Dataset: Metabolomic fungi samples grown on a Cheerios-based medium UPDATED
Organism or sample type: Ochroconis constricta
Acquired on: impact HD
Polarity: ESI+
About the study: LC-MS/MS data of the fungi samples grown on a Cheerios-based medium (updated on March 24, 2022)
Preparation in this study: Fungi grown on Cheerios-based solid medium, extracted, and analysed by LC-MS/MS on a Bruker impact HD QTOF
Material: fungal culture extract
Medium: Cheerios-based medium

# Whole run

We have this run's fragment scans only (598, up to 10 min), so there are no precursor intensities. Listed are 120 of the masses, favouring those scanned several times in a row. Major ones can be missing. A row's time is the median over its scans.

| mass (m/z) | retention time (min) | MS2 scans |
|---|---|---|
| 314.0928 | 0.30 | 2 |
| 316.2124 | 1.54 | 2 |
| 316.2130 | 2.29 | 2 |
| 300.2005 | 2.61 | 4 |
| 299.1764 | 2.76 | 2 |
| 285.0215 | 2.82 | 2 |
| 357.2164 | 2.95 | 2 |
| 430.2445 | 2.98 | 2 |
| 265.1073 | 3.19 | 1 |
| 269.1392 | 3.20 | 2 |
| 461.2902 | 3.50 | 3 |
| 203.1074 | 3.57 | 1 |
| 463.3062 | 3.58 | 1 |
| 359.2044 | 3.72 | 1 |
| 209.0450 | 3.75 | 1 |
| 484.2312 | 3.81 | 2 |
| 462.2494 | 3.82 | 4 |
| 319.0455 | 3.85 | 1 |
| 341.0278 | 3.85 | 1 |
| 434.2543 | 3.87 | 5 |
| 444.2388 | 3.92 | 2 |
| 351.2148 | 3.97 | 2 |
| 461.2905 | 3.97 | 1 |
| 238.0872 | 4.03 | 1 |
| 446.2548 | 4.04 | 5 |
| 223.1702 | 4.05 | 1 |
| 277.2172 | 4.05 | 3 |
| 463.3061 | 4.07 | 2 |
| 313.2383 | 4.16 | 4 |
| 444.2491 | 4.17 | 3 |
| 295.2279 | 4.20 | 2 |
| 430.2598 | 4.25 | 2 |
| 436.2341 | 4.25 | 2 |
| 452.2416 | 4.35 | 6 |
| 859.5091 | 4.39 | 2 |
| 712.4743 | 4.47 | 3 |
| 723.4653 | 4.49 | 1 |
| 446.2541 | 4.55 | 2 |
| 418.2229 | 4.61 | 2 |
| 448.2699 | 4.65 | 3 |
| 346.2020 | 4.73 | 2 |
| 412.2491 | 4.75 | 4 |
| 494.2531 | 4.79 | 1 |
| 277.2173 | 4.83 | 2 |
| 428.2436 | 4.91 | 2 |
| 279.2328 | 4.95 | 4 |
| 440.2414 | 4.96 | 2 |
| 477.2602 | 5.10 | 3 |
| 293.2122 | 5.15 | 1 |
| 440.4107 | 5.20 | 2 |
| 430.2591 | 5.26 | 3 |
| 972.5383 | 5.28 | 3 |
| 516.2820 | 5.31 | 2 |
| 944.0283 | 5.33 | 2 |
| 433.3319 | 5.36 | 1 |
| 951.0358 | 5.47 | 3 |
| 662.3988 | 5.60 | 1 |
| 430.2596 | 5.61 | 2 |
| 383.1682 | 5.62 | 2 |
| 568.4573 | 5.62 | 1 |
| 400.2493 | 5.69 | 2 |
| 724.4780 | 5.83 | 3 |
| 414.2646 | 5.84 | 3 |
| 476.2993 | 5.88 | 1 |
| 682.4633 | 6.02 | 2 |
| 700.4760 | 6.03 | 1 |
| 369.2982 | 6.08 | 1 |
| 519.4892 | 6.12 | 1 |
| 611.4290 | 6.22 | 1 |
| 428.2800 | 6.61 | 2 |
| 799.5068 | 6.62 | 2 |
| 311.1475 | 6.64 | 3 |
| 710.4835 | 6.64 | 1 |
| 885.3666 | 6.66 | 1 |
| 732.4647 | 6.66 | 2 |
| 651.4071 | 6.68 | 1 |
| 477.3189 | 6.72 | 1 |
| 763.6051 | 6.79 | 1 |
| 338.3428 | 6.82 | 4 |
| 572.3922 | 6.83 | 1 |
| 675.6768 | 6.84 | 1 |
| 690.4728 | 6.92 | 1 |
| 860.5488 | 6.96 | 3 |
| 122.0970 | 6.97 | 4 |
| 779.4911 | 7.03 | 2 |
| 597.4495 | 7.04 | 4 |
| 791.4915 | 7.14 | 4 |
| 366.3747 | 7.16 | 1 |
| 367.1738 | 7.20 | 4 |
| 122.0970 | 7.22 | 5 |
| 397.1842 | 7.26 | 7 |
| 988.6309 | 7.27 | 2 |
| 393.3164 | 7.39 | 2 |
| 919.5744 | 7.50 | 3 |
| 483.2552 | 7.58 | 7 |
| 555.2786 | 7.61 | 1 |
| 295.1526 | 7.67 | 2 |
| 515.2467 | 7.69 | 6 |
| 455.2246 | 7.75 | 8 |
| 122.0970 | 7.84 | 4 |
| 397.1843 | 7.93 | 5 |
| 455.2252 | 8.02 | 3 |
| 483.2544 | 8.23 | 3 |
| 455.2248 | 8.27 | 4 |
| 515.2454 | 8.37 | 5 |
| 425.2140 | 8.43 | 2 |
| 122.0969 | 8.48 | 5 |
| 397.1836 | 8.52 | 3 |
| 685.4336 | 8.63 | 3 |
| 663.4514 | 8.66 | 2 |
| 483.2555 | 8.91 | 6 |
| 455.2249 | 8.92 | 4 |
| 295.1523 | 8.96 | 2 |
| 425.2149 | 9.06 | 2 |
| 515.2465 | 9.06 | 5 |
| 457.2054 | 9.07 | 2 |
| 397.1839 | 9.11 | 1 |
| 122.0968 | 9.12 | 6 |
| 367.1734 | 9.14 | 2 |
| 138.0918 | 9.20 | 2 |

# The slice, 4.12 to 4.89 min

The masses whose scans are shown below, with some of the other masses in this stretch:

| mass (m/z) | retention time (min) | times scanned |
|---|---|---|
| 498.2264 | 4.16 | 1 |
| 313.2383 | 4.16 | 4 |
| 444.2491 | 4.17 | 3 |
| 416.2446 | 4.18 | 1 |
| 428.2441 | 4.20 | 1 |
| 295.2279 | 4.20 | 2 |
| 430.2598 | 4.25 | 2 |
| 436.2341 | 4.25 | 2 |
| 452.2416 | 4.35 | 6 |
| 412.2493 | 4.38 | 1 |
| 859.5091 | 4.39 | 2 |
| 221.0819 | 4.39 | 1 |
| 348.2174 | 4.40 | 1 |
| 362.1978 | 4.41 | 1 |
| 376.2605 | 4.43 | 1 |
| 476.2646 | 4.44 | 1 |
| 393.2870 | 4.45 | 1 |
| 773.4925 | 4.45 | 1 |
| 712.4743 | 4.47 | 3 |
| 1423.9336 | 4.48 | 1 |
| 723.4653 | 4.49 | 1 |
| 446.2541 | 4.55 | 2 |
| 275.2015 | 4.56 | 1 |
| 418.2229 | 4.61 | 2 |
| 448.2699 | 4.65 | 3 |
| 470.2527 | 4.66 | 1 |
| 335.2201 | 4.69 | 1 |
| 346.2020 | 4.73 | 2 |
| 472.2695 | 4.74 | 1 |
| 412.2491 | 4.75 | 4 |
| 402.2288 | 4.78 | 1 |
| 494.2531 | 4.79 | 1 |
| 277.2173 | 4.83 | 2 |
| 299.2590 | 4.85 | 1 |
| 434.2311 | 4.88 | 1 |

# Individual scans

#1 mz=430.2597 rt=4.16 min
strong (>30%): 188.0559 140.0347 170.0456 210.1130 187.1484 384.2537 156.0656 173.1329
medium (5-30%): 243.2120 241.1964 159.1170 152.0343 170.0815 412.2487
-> C25H36NO5+; most likely C25H35NO5 as [M+H]+. No structure assigned.
Annotated peaks: 243.2120 = C18H27+ (C7H9NO5 lost); 241.1964 = C18H25+ (C7H11NO5 lost); 210.1130 = C11H16NO3+; 188.0559 = C7H10NO5+; 187.1484 = C14H19+; 173.1329 = C13H17+; 170.0815 = C8H12NO3+; 170.0456 = C7H8NO4+; 159.1170 = C12H15+; 156.0656 = C7H10NO3+; 152.0343 = C7H6NO3+; 140.0347 = C6H6NO3+
Chance of each structure for C25H35NO5 [M+H]+: CC1=CC2CC(C)CCC2C2(C)C(=C3C(=O)C(CO)N(C)C3=O)OC(C=CC(C)O)C12 (14%); something else (86%)

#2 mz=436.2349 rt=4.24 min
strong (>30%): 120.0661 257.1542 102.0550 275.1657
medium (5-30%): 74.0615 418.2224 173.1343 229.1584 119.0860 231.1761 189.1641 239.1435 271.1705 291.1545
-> C23H34NO7+; most likely C23H33NO7 as [M+H]+. No structure assigned.
Annotated peaks: 275.1657 = C17H23O3+ (C6H11NO4 lost); 271.1705 = C18H23O2+ (C5H11NO5 lost); 257.1542 = C17H21O2+ (C6H13NO5 lost); 239.1435 = C17H19O+ (C6H15NO6 lost); 231.1761 = C16H23O+; 189.1641 = C14H21+; 173.1343 = C13H17+; 120.0661 = C4H10NO3+; 119.0860 = C9H11+; 102.0550 = C4H8NO2+

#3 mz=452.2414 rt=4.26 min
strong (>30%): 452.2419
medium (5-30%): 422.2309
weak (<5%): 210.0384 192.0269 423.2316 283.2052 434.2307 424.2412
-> C25H35NNaO5+; most likely C25H35NO5 as [M+Na]+. No structure assigned.
Annotated peaks: 452.2419 = C25H35NNaO5+ precursor; 434.2307 = C25H33NNaO4+ (H2O lost); 422.2309 = C24H33NNaO4+ (CH2O lost); 283.2052 = C18H28NaO+ (C7H7NO4 lost); 210.0384 = C7H9NNaO5+; 192.0269 = C7H7NNaO4+

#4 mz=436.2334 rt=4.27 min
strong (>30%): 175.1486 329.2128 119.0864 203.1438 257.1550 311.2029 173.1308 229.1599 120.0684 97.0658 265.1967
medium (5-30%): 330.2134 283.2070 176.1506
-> C23H34NO7+; most likely C23H33NO7 as [M+H]+. No structure assigned. A better scan would help confirm this.
Annotated peaks: 329.2128 = C21H29O3+ (C2H5NO4 lost); 311.2029 = C21H27O2+ (C2H7NO5 lost); 283.2070 = C20H27O+ (C3H7NO6 lost); 265.1967 = C20H25+ (C3H9NO7 lost); 257.1550 = C17H21O2+ (C6H13NO5 lost); 229.1599 = C16H21O+; 203.1438 = C14H19O+; 175.1486 = C13H19+; 119.0864 = C9H11+; 97.0658 = C6H9O+

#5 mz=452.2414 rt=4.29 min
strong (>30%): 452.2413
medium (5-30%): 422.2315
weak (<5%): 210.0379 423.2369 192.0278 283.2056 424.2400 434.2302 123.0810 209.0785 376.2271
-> C25H35NNaO5+; most likely C25H35NO5 as [M+Na]+. No structure assigned.
Annotated peaks: 452.2413 = C25H35NNaO5+ precursor; 422.2315 = C24H33NNaO4+ (CH2O lost); 283.2056 = C18H28NaO+ (C7H7NO4 lost); 210.0379 = C7H9NNaO5+; 192.0278 = C7H7NNaO4+; 123.0810 = C8H11O+

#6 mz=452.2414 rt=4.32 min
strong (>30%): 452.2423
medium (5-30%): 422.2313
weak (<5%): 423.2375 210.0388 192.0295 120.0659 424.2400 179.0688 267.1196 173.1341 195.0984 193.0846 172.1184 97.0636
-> C25H35NNaO5+; most likely C25H35NO5 as [M+Na]+. No structure assigned. A better scan would help confirm this.
Annotated peaks: 452.2423 = C25H35NNaO5+ precursor; 422.2313 = C24H33NNaO4+ (CH2O lost); 210.0388 = C7H9NNaO5+; 193.0846 = C9H14NaO3+; 192.0295 = C9H6NO4+; 179.0688 = C8H12NaO3+; 173.1341 = C13H17+; 120.0659 = C4H10NO3+; 97.0636 = C4H10NaO+

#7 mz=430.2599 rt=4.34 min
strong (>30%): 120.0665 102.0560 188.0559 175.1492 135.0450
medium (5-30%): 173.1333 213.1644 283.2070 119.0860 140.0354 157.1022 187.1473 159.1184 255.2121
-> Ion formula C25H36NO5+; adduct and structure open.
Annotated peaks: 283.2070 = C20H27O+ (C5H9NO4 lost); 255.2121 = C19H27+ (C6H9NO5 lost); 213.1644 = C16H21+; 188.0559 = C7H10NO5+; 175.1492 = C13H19+; 173.1333 = C13H17+; 159.1184 = C12H15+; 157.1022 = C12H13+; 140.0354 = C6H6NO3+; 135.0450 = C8H7O2+; 120.0665 = C4H10NO3+; 119.0860 = C9H11+; 102.0560 = C4H8NO2+

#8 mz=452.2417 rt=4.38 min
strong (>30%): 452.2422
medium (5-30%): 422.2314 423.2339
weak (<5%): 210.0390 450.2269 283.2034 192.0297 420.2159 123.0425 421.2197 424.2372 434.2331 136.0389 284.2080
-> C25H35NNaO5+; most likely C25H35NO5 as [M+Na]+. No structure assigned.
Annotated peaks: 452.2422 = C25H35NNaO5+ precursor; 422.2314 = C24H33NNaO4+ (CH2O lost); 420.2159 = C24H31NNaO4+ (CH4O lost); 210.0390 = C7H9NNaO5+; 192.0297 = C9H6NO4+

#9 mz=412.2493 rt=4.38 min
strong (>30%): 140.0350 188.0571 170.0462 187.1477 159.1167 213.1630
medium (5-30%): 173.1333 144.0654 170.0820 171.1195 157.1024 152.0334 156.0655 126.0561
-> Ion formula C25H34NO4+; adduct and structure open. Another ion of the same compound would help confirm this.

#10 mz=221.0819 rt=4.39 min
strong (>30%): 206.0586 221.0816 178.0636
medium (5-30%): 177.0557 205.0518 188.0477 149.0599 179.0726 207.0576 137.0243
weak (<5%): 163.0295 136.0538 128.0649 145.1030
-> C12H12O4, [M+H]+: Eugenitin or an isomer (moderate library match). COc1cc2oc(C)cc(=O)c2c(O)c1C.
Annotated peaks: 221.0816 = C12H13O4+ precursor; 206.0586 = C11H10O4+•; 188.0477 = C11H8O3+•; 178.0636 = C10H10O3+•; 177.0557 = C10H9O3+ (C2H4O lost); 149.0599 = C9H9O2+ (C3H4O2 lost)

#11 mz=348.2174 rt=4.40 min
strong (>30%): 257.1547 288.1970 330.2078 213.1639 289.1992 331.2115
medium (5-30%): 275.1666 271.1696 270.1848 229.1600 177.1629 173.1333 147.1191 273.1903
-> Ion formula C20H30NO4+; adduct and structure open.
Annotated peaks: 330.2078 = C20H28NO3+ (H2O lost); 288.1970 = C18H26NO2+ (C2H4O2 lost); 275.1666 = C17H23O3+ (C3H7NO lost); 257.1547 = C17H21O2+ (C3H9NO2 lost); 229.1600 = C16H21O+ (C4H9NO3 lost); 173.1333 = C13H17+ (C7H13NO4 lost)

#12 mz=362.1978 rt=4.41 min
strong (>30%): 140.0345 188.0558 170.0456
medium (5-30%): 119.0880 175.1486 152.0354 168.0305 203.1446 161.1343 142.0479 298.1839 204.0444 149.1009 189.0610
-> Ion formula C20H28NO5+; adduct and structure open.
Annotated peaks: 203.1446 = C14H19O+ (C6H9NO4 lost); 188.0558 = C7H10NO5+ (C13H18 lost); 175.1486 = C13H19+ (C7H9NO5 lost); 170.0456 = C7H8NO4+ (C13H20O lost); 168.0305 = C7H6NO4+ (C13H22O lost); 161.1343 = C12H17+; 152.0354 = C7H6NO3+; 140.0345 = C6H6NO3+

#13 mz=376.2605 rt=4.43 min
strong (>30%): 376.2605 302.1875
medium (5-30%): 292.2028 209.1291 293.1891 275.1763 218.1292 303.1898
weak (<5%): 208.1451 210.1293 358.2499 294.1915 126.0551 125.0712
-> Ion formula C21H34N3O3+; adduct and structure open.
Annotated peaks: 376.2605 = C21H34N3O3+ precursor; 358.2499 = C21H32N3O2+ (H2O lost); 302.1875 = C17H24N3O2+ (C4H10O lost); 293.1891 = C19H23N3+•; 292.2028 = C16H26N3O2+ (C5H8O lost); 275.1763 = C16H23N2O2+ (C5H11NO lost); 218.1292 = C12H16N3O+ (C9H18O2 lost); 209.1291 = C11H17N2O2+ (C10H17NO lost); 208.1451 = C11H18N3O+ (C10H16O2 lost); 126.0551 = C6H8NO2+; 125.0712 = C6H9N2O+

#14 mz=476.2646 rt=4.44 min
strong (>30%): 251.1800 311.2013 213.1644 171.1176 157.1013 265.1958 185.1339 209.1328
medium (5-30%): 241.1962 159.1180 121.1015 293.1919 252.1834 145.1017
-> Low-mass fragments fit 171.1176 C13H15+, 159.1180 C12H15+, 145.1017 C11H13+, 121.1015 C9H13+. No confident formula. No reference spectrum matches.

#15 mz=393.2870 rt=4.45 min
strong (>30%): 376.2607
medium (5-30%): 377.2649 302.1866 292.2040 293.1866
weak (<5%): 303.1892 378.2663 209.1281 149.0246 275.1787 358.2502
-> Tentatively CC(C)(C)C(=O)Nc1cc(NC(=O)C(C)(C)C)cc(NC(=O)C(C)(C)C)c1 (C21H33N3O3, [M+NH4]+).
Annotated peaks: 376.2607 = C21H34N3O3+ (NH3 lost); 293.1866 = C16H25N2O3+ (C5H12N2 lost); 292.2040 = C16H26N3O2+ (C5H11NO lost)
Chance of each structure for C21H33N3O3 [M+NH4]+: CC(C)(C)C(=O)Nc1cc(NC(=O)C(C)(C)C)cc(NC(=O)C(C)(C)C)c1 (67%); N-[3,5-bis(2-methylbutanoylamino)phenyl]-2-methylbutanamide, CCC(C)C(=O)Nc1cc(NC(=O)C(C)CC)cc(NC(=O)C(C)CC)c1 (5%); something else (28%)

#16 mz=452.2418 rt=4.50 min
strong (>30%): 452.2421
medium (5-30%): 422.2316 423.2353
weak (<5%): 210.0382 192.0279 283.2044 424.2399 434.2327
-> C25H35NNaO5+; most likely C25H35NO5 as [M+Na]+. No structure assigned.
Annotated peaks: 452.2421 = C25H35NNaO5+ precursor; 434.2327 = C25H33NNaO4+ (H2O lost); 422.2316 = C24H33NNaO4+ (CH2O lost); 283.2044 = C18H28NaO+ (C7H7NO4 lost); 210.0382 = C7H9NNaO5+; 192.0279 = C7H7NNaO4+

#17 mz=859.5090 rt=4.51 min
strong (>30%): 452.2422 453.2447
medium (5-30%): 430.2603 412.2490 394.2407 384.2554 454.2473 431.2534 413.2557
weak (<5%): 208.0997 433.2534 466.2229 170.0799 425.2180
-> This mass peaks at the same time as that of scan 3, and together they fit one molecule, C25H35NO5, as [M+Na]+ there and [2M+H]+ here. The ion is then C50H71N2O10+.
Annotated peaks: 452.2422 = C24H36O8+•; 430.2603 = C25H36NO5+; 413.2557 = C22H37O7+; 412.2490 = C25H34NO4+; 394.2407 = C25H32NO3+; 384.2554 = C24H34NO3+

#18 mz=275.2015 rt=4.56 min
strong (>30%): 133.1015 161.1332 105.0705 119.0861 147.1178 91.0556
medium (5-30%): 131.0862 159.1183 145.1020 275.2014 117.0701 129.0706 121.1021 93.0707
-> Ion formula C18H27O2+; adduct and structure open.
Annotated peaks: 275.2014 = C18H27O2+ precursor; 161.1332 = C12H17+ (C6H10O2 lost); 159.1183 = C12H15+ (C6H12O2 lost); 147.1178 = C11H15+ (C7H12O2 lost); 145.1020 = C11H13+ (C7H14O2 lost); 133.1015 = C10H13+ (C8H14O2 lost); 131.0862 = C10H11+ (C8H16O2 lost); 129.0706 = C10H9+ (C8H18O2 lost); 121.1021 = C9H13+ (C9H14O2 lost); 119.0861 = C9H11+ (C9H16O2 lost); 117.0701 = C9H9+ (C9H18O2 lost); 105.0705 = C8H9+ (C10H18O2 lost); 93.0707 = C7H9+ (C11H18O2 lost); 91.0556 = C7H7+ (C11H20O2 lost)

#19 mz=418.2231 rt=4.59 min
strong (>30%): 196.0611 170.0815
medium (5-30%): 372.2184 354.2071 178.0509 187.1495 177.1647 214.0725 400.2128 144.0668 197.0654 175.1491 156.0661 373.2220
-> Ion formula C23H32NO6+; adduct and structure open.
Annotated peaks: 400.2128 = C23H30NO5+ (H2O lost); 372.2184 = C22H30NO4+ (CH2O2 lost); 354.2071 = C22H28NO3+ (CH2O2 + H2O lost); 214.0725 = C9H12NO5+; 196.0611 = C9H10NO4+; 187.1495 = C14H19+; 178.0509 = C9H8NO3+; 177.1647 = C13H21+; 175.1491 = C13H19+; 170.0815 = C8H12NO3+; 156.0661 = C7H10NO3+; 144.0668 = C6H10NO3+

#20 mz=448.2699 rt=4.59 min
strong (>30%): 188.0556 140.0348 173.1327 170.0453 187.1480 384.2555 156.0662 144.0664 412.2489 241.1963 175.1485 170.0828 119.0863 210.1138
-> Tentative composition C25H38NO6+.
Annotated peaks: 412.2489 = C25H34NO4+ (2 H2O lost); 384.2555 = C24H34NO3+ (CH2O2 + H2O lost); 241.1963 = C18H25+; 210.1138 = C11H16NO3+; 188.0556 = C7H10NO5+; 175.1485 = C13H19+; 173.1327 = C13H17+; 170.0828 = C8H12NO3+; 170.0453 = C7H8NO4+; 156.0662 = C7H10NO3+; 144.0664 = C6H10NO3+; 140.0348 = C6H6NO3+; 119.0863 = C9H11+
Chance of each structure for C25H37NO6 [M+H]+: CC1=CC2CC(C)CCC2C(C)(C(O)=C2C(=O)C(CO)N(C)C2=O)C1C=CC(O)C(C)O (21%); something else (79%)

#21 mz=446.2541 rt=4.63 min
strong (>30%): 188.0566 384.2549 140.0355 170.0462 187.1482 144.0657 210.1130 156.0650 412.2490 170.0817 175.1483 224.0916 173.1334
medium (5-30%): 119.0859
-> Low-mass fragments fit 173.1334 C13H17+, 144.0657 C6H10NO3+, 140.0355 C6H6NO3+, 119.0859 C9H11+. No confident formula. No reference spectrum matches.

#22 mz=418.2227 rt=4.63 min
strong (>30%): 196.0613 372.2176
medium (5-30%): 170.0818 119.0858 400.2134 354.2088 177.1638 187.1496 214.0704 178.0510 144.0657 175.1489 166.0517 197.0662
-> Ion formula C23H32NO6+; adduct and structure open.
Annotated peaks: 400.2134 = C23H30NO5+ (H2O lost); 372.2176 = C22H30NO4+ (CH2O2 lost); 354.2088 = C22H28NO3+ (CH2O2 + H2O lost); 196.0613 = C9H10NO4+; 187.1496 = C14H19+; 178.0510 = C9H8NO3+; 177.1638 = C13H21+; 175.1489 = C13H19+; 170.0818 = C8H12NO3+; 166.0517 = C8H8NO3+; 144.0657 = C6H10NO3+; 119.0858 = C9H11+

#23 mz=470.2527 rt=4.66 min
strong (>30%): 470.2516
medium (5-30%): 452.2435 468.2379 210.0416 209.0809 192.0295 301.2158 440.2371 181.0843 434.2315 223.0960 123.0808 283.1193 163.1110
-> Tentative composition C25H37NNaO6+.
Annotated peaks: 470.2516 = C25H37NNaO6+ precursor; 452.2435 = C25H35NNaO5+ (H2O lost); 301.2158 = C18H30NaO2+ (C7H7NO4 lost); 283.1193 = C14H19O6+ (C11H18NNa lost); 223.0960 = C10H16NaO4+; 210.0416 = C9H8NO5+; 192.0295 = C9H6NO4+; 181.0843 = C8H14NaO3+; 163.1110 = C9H16NaO+; 123.0808 = C8H11O+

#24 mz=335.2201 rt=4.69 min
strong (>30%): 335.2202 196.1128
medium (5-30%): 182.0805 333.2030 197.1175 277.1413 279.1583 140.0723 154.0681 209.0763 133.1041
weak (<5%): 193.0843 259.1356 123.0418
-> Tentative composition C18H32NaO4+. Another ion of the same compound would help confirm this.

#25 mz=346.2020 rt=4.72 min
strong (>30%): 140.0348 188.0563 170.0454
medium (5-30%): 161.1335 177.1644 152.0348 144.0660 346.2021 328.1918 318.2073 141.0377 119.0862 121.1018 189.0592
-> Ion formula C20H28NO4+; adduct and structure open.
Annotated peaks: 346.2021 = C20H28NO4+ precursor; 328.1918 = C20H26NO3+ (H2O lost); 318.2073 = C19H28NO3+ (CO lost); 177.1644 = C13H21+ (C7H7NO4 lost); 170.0454 = C7H8NO4+ (C13H20 lost); 161.1335 = C12H17+ (C8H11NO4 lost); 152.0348 = C7H6NO3+ (C13H22O lost); 144.0660 = C6H10NO3+; 140.0348 = C6H6NO3+; 121.1018 = C9H13+; 119.0862 = C9H11+

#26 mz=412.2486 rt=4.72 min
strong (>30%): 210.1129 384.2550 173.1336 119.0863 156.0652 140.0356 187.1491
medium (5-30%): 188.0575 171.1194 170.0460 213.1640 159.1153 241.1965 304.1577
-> Tentative composition C25H34NO4+.
Annotated peaks: 384.2550 = C24H34NO3+ (CO lost); 241.1965 = C18H25+ (C7H9NO4 lost); 213.1640 = C16H21+ (C9H13NO4 lost); 210.1129 = C11H16NO3+; 187.1491 = C14H19+; 173.1336 = C13H17+; 170.0460 = C7H8NO4+; 140.0356 = C6H6NO3+; 119.0863 = C9H11+

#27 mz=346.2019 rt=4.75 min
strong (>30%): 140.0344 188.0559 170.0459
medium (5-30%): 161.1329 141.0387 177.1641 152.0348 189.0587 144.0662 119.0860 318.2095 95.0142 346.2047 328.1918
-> Ion formula C20H28NO4+; adduct and structure open.
Annotated peaks: 346.2047 = C20H28NO4+ precursor; 328.1918 = C20H26NO3+ (H2O lost); 318.2095 = C19H28NO3+ (CO lost); 177.1641 = C13H21+ (C7H7NO4 lost); 170.0459 = C7H8NO4+ (C13H20 lost); 161.1329 = C12H17+ (C8H11NO4 lost); 152.0348 = C7H6NO3+ (C13H22O lost); 144.0662 = C6H10NO3+; 140.0344 = C6H6NO3+; 119.0860 = C9H11+; 95.0142 = C5H3O2+

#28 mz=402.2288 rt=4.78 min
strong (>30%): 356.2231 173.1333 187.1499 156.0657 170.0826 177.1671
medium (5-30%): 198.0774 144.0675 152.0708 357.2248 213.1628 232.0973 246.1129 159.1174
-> C23H32NO5+; most likely C23H31NO5 as [M+H]+. No structure assigned.
Annotated peaks: 356.2231 = C22H30NO3+ (CH2O2 lost); 246.1129 = C14H16NO3+ (C9H16O2 lost); 232.0973 = C13H14NO3+ (C10H18O2 lost); 198.0774 = C9H12NO4+; 187.1499 = C14H19+; 173.1333 = C13H17+; 170.0826 = C8H12NO3+; 159.1174 = C12H15+; 156.0657 = C7H10NO3+; 152.0708 = C8H10NO2+

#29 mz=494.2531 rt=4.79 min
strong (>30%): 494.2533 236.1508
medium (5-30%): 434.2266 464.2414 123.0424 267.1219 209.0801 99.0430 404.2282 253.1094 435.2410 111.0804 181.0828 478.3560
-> Tentative composition C27H37NNaO6+.
Annotated peaks: 494.2533 = C27H37NNaO6+ precursor; 464.2414 = C26H35NNaO5+ (CH2O lost); 267.1219 = C12H20NaO5+; 253.1094 = C13H17O5+; 236.1508 = C10H22NO5+; 111.0804 = C7H11O+; 99.0430 = C3H8NaO2+

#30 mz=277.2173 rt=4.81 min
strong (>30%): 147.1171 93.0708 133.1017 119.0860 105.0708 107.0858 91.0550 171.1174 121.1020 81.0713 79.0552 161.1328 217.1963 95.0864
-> Ion formula C18H29O2+; adduct and structure open.
Annotated peaks: 217.1963 = C16H25+ (C2H4O2 lost); 161.1328 = C12H17+ (C6H12O2 lost); 147.1171 = C11H15+ (C7H14O2 lost); 133.1017 = C10H13+ (C8H16O2 lost); 121.1020 = C9H13+ (C9H16O2 lost); 119.0860 = C9H11+ (C9H18O2 lost); 107.0858 = C8H11+ (C10H18O2 lost); 105.0708 = C8H9+ (C10H20O2 lost); 95.0864 = C7H11+ (C11H18O2 lost); 93.0708 = C7H9+ (C11H20O2 lost); 91.0550 = C7H7+ (C11H22O2 lost); 81.0713 = C6H9+ (C12H20O2 lost); 79.0552 = C6H7+ (C12H22O2 lost)

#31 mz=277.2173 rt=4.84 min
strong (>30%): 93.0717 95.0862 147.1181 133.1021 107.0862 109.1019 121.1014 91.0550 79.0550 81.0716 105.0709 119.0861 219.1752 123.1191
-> Ion formula C18H29O2+; adduct and structure open.
Annotated peaks: 219.1752 = C15H23O+ (C3H6O lost); 147.1181 = C11H15+ (C7H14O2 lost); 133.1021 = C10H13+ (C8H16O2 lost); 121.1014 = C9H13+ (C9H16O2 lost); 119.0861 = C9H11+ (C9H18O2 lost); 109.1019 = C8H13+ (C10H16O2 lost); 107.0862 = C8H11+ (C10H18O2 lost); 105.0709 = C8H9+ (C10H20O2 lost); 95.0862 = C7H11+ (C11H18O2 lost); 91.0550 = C7H7+ (C11H22O2 lost); 79.0550 = C6H7+ (C12H22O2 lost)

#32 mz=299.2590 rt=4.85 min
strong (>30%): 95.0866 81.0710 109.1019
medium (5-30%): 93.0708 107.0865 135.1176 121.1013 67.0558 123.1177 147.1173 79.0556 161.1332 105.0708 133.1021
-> C18H35O3+; most likely C18H34O3 as [M+H]+. No structure assigned.
Annotated peaks: 161.1332 = C12H17+; 147.1173 = C11H15+; 135.1176 = C10H15+; 133.1021 = C10H13+; 123.1177 = C9H15+ (C9H20O3 lost); 121.1013 = C9H13+; 109.1019 = C8H13+ (C10H22O3 lost); 107.0865 = C8H11+; 105.0708 = C8H9+; 95.0866 = C7H11+; 93.0708 = C7H9+; 81.0710 = C6H9+; 79.0556 = C6H7+

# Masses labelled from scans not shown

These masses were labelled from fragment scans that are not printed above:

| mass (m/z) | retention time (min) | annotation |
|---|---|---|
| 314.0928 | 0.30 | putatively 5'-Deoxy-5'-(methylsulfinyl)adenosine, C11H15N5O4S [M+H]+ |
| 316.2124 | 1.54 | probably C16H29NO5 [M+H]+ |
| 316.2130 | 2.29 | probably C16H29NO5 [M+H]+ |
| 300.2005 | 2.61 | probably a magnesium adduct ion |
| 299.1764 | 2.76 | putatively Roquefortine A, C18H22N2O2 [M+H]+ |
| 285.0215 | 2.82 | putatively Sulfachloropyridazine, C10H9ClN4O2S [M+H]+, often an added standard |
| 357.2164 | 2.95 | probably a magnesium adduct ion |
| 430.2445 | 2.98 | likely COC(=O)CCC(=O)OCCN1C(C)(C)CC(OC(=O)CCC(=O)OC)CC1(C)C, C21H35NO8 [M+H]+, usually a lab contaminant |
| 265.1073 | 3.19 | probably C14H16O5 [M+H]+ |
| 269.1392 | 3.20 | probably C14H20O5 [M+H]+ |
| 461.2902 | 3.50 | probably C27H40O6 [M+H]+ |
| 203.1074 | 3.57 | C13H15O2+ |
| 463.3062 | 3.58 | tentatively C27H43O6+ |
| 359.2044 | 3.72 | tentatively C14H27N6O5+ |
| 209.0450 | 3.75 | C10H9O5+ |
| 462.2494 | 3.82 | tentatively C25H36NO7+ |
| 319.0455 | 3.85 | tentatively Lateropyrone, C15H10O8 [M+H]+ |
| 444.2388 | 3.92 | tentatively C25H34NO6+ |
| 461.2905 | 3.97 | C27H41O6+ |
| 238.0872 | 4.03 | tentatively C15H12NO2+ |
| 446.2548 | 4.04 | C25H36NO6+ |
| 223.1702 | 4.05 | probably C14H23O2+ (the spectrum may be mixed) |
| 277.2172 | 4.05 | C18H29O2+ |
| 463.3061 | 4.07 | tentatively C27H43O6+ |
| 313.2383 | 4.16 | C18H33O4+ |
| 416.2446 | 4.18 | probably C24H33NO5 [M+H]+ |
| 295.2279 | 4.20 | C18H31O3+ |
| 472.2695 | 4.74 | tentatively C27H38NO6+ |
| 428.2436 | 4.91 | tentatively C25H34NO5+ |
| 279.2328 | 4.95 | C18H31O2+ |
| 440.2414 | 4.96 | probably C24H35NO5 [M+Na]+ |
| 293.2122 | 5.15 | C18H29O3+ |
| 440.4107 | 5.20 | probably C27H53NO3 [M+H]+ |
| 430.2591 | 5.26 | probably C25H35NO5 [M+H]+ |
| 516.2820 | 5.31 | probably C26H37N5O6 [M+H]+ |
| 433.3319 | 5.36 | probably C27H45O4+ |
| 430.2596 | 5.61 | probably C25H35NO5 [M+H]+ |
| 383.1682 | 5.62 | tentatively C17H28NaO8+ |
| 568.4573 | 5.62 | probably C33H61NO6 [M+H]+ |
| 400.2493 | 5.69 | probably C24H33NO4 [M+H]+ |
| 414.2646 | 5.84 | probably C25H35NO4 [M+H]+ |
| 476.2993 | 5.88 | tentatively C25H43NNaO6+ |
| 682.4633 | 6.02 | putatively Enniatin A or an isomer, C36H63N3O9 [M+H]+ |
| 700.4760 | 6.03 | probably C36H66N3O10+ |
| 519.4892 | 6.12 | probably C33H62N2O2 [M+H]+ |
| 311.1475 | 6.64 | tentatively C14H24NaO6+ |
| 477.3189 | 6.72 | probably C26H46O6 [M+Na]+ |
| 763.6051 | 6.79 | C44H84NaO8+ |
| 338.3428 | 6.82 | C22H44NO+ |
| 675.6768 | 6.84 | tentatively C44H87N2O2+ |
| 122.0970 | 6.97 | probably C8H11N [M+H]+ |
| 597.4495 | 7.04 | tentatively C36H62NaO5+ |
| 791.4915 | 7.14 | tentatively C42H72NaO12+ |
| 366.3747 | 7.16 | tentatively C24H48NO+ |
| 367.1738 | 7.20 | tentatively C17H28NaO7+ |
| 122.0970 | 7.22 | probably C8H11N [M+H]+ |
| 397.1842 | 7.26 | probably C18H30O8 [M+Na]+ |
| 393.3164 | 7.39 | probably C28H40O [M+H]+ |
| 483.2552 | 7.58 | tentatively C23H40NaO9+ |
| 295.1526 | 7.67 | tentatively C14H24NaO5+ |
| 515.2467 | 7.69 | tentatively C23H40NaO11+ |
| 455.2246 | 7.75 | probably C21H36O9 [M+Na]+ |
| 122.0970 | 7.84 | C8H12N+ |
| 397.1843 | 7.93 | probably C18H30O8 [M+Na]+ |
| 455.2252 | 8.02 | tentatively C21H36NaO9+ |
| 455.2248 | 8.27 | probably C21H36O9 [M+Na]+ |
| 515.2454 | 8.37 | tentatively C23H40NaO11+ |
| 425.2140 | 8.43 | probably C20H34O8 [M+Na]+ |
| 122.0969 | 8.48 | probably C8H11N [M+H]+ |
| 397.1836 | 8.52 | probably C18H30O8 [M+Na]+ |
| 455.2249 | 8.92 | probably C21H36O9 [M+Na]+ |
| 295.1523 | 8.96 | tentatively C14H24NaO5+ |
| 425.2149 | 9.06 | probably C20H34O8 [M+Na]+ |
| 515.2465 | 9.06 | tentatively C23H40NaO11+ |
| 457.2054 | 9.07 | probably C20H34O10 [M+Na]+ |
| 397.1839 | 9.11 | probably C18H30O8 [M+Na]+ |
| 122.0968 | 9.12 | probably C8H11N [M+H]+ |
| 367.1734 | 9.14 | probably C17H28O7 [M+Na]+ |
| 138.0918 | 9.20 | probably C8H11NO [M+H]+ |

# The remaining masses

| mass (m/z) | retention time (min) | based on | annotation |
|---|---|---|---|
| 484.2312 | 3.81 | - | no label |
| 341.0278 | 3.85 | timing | probably [M+Na]+ of the molecule that gives 319.0455 (tentatively Lateropyrone) |
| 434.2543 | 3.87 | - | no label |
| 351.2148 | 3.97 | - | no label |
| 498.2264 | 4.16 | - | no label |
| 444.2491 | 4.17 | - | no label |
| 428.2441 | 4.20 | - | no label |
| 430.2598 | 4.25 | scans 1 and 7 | probably C25H35NO5 [M+H]+ |
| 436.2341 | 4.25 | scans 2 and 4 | probably C23H33NO7 [M+H]+ |
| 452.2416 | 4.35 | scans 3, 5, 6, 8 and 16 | probably C25H35NO5 [M+Na]+ |
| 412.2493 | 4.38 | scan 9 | probably C25H34NO4+ |
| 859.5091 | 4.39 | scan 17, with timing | probably [2M+H]+ of the molecule that gives 452.2416 (C25H35NO5) |
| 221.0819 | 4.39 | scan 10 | tentatively Eugenitin or an isomer, C12H12O4 [M+H]+ |
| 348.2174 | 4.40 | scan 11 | C20H30NO4+ |
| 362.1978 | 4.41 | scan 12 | C20H28NO5+ |
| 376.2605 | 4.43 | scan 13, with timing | probably [M+H]+ of the molecule that gives 393.2870 (C21H33N3O3), usually a lab contaminant |
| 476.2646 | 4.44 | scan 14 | no label |
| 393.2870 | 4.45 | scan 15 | tentatively CC(C)(C)C(=O)Nc1cc(NC(=O)C(C)(C)C)cc(NC(=O)C(C)(C)C)c1, C21H33N3O3 [M+NH4]+, usually a lab contaminant |
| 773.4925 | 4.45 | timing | probably [2M+Na]+ of the molecule that gives 393.2870 (C21H33N3O3), usually a lab contaminant |
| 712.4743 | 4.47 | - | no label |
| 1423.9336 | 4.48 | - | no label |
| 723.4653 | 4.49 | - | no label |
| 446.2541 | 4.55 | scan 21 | no label |
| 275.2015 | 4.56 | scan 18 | C18H27O2+ |
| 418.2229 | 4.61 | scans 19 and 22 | C23H32NO6+ |
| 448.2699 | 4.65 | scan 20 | tentatively C25H38NO6+ |
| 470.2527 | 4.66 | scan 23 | tentatively C25H37NNaO6+ |
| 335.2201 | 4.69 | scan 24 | tentatively C18H32NaO4+ |
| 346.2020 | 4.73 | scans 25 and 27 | C20H28NO4+ |
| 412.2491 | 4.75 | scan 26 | tentatively C25H34NO4+ |
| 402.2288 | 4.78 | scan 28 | probably C23H31NO5 [M+H]+ |
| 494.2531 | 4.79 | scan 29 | tentatively C27H37NNaO6+ |
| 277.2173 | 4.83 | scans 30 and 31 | C18H29O2+ |
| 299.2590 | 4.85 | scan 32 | probably C18H34O3 [M+H]+ |
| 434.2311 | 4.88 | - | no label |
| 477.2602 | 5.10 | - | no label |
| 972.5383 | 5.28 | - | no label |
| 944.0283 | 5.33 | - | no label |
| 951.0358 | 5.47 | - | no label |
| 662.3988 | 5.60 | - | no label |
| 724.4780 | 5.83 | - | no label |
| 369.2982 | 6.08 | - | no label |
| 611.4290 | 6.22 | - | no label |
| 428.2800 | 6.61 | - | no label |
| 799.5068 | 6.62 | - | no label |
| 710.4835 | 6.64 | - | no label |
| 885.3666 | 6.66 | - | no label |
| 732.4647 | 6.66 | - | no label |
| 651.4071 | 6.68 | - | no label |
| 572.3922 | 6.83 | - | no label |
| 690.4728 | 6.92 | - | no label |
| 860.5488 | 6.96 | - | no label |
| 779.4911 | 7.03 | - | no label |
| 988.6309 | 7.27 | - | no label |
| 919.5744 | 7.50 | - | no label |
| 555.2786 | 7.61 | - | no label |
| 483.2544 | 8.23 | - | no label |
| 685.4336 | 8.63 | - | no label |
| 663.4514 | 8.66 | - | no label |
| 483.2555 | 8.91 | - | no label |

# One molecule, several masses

- At 3.85 min, 2 masses probably come from one molecule, tentatively Lateropyrone (C15H10O8): 319.0455 [M+H]+ and 341.0278 [M+Na]+.
- At 4.35 min, 2 masses probably come from one molecule, C25H35NO5: 452.2416 [M+Na]+ and 859.5091 [2M+H]+.
- At 4.45 min, 3 masses probably come from one molecule, tentatively CC(C)(C)C(=O)Nc1cc(NC(=O)C(C)(C)C)cc(NC(=O)C(C)(C)C)c1 (C21H33N3O3), usually a lab contaminant: 393.2870 [M+NH4]+, 376.2605 [M+H]+ and 773.4925 [2M+Na]+.